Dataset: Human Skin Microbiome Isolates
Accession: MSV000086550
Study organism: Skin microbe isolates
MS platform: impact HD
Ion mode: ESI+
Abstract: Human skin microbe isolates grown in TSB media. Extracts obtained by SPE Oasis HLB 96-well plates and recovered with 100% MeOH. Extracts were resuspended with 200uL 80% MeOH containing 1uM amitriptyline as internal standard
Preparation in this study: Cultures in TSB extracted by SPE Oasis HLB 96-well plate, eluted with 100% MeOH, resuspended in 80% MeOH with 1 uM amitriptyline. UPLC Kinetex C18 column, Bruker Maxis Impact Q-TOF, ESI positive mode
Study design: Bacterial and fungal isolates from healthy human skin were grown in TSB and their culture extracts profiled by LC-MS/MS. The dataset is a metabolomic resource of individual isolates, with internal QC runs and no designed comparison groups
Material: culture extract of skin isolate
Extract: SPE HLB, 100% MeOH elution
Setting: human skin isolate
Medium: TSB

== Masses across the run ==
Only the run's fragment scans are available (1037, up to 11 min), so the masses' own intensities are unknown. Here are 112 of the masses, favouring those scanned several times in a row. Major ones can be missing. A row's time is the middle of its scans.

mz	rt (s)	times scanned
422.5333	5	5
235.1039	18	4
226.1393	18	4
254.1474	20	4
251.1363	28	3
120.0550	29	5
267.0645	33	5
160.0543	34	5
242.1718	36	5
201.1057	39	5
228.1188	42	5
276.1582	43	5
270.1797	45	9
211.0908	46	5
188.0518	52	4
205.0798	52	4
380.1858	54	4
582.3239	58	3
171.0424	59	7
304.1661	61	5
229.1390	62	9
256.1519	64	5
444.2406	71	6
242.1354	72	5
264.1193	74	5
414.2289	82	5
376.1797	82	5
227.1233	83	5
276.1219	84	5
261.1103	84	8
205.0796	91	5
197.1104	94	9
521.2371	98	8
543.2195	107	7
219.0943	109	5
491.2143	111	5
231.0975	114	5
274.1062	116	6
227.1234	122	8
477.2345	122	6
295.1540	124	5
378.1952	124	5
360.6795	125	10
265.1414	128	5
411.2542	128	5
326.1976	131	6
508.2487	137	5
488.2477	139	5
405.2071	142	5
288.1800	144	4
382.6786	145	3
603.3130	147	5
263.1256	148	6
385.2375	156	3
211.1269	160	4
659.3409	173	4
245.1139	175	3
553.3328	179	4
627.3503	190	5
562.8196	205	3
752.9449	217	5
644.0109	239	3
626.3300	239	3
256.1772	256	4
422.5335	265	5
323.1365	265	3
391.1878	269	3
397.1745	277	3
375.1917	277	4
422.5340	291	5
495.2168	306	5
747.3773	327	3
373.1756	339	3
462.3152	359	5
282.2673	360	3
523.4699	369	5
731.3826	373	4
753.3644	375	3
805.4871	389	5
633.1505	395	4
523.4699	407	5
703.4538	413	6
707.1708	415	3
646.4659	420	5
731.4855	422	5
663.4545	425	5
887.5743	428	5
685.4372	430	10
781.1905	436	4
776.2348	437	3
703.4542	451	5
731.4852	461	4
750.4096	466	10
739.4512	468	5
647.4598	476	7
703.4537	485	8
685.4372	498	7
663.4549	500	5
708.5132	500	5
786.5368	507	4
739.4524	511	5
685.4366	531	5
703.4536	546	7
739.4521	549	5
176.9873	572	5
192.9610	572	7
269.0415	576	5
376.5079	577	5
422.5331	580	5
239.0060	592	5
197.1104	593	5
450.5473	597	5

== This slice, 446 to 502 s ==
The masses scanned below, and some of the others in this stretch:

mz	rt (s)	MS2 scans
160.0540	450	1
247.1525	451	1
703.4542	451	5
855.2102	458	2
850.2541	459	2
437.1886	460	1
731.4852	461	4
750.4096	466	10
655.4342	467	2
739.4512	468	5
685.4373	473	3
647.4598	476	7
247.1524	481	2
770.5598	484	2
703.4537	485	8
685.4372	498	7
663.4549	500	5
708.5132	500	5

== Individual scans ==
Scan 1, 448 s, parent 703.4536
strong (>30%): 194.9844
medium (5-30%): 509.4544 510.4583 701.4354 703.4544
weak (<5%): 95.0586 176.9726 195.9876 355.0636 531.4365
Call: Ion formula probably C35H69NaO10P+.
Peaks:
- 509.4544 C30H62NaO4+
- 703.4544 C35H69NaO10P+ (precursor)

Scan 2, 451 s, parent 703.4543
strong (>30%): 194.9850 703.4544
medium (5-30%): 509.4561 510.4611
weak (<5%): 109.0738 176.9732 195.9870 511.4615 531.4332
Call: Ion formula probably C35H69NaO10P+.
Peaks:
- 509.4561 C32H61O4+
- 703.4544 C35H69NaO10P+ (precursor)

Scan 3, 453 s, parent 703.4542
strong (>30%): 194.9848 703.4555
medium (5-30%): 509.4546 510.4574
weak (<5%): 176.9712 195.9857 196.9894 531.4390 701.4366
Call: Ion formula probably C35H69NaO10P+.
Peaks:
- 509.4546 C30H62NaO4+
- 703.4555 C35H69NaO10P+ (precursor)

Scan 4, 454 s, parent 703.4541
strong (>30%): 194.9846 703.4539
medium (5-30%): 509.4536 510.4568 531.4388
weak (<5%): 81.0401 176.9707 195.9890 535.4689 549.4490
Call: Ion formula probably C35H69NaO10P+.
Peaks:
- 509.4536 C30H62NaO4+
- 531.4388 C32H60NaO4+
- 703.4539 C35H69NaO10P+ (precursor)

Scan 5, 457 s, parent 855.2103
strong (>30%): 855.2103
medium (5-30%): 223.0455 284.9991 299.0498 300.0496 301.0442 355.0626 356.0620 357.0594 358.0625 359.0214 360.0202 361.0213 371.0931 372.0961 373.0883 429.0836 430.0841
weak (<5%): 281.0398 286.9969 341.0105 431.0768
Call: Ion formula probably C42H40NaO18+. This scan alone may not settle the call. Estimated probability 0.75.
Peaks:
- 223.0455 C7H11O8+
- 341.0105 C11H10NaO11+
- 355.0626 C13H16NaO10+
- 357.0594 C18H13O8+
- 359.0214 C11H12NaO12+
- 372.0961 C21H17NaO5+•
- 373.0883 C17H18NaO8+
- 431.0768 C24H15O8+
- 855.2103 C42H40NaO18+ (precursor)

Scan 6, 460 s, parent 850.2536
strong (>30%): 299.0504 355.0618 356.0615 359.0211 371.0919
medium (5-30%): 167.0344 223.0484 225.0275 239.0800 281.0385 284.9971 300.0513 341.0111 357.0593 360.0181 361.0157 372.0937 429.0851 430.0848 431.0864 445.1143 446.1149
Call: Ion formula probably C42H44NO18+. This ion alone may not settle the call. Estimated probability 0.73.
Peaks:
- 167.0344 C8H7O4+
- 223.0484 C10H9NO5+•
- 284.9971 C6H7NO12+•
- 356.0615 C14H14NO10+
- 357.0593 C18H13O8+
- 371.0919 C23H15O5+
- 429.0851 C24H15NO7+•
- 445.1143 C22H21O10+

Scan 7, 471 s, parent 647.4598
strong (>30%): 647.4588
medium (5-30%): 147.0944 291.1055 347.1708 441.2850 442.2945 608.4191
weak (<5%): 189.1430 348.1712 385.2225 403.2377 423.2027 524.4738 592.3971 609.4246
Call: Ion formula probably C42H64O3P+. The call may need more than this one scan.

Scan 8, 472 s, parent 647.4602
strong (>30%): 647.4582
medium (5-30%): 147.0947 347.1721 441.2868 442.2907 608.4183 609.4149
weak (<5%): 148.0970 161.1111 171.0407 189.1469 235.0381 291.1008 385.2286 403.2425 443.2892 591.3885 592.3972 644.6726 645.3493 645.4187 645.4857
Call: Ion formula probably C42H64O3P+. The call may need more than this one scan.

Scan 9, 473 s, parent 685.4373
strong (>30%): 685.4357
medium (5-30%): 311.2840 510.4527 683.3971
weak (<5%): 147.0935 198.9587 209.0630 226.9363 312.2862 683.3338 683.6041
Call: Ion formula C42H63NaO4P+; adduct and structure open. This ion alone may not settle the call.

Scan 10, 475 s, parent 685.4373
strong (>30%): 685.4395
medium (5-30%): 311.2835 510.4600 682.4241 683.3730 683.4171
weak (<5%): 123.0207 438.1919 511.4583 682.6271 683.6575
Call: Ion formula C42H63NaO4P+; adduct and structure open. This ion alone may not settle the call.

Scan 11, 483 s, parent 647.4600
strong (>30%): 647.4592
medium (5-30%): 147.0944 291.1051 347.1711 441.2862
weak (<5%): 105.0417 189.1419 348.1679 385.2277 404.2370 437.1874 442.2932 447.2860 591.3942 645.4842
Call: Ion formula probably C42H64O3P+. The call may need more than this one scan.

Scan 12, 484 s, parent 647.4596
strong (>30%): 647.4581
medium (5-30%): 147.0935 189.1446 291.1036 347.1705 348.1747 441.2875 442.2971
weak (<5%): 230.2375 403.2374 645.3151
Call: Ion formula probably C42H64O3P+. The call may need more than this one scan.

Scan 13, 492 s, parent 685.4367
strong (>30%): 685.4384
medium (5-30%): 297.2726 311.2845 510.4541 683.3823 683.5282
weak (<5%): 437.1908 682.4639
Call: Ion formula C42H63NaO4P+; adduct and structure open. This ion alone may not settle the call.

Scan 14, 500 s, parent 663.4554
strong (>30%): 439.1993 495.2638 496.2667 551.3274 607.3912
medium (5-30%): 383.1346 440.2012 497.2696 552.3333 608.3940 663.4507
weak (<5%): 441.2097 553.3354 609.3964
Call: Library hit: Tris(2,4-di-tert-butylphenyl)phosphate; C42H63O4P; [M+H]+; c1cc(C(C)(C)C)cc(C(C)(C)C)c1OP(=O)(Oc1ccc(C(C)(C)C)cc1C(C)(C)C)Oc1ccc(C(C)(C)C)cc1C(C)(C)C. Class: Organic acids and derivatives > Organic phosphoric acids and derivatives.
Peaks:
- 551.3274 C34H48O4P+
- 607.3912 C38H56O4P+ (loss of C4H8)
- 663.4507 C42H64O4P+ (precursor)

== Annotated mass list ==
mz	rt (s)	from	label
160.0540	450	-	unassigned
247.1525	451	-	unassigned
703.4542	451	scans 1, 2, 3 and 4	tentatively C35H69NaO10P+
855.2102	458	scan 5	tentatively C42H40NaO18+
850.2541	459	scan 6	tentatively C42H44NO18+
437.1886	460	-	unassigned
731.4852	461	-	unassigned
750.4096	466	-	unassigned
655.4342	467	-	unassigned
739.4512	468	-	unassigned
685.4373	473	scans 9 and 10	probably C42H63NaO4P+
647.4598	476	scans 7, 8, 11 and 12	tentatively C42H64O3P+
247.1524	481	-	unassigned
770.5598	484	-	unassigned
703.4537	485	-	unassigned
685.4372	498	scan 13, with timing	probably [M+Na]+ of the molecule that gives 663.4549 (putatively Tris(2,4-di-tert-butylphenyl)phosphate), usually a lab contaminant
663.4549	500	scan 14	putatively Tris(2,4-di-tert-butylphenyl)phosphate, C42H63O4P [M+H]+, usually a lab contaminant
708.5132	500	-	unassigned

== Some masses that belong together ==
- At 500 s, 2 masses probably come from one molecule, putatively Tris(2,4-di-tert-butylphenyl)phosphate (C42H63O4P), usually a lab contaminant: 663.4549 [M+H]+ and 685.4372 [M+Na]+.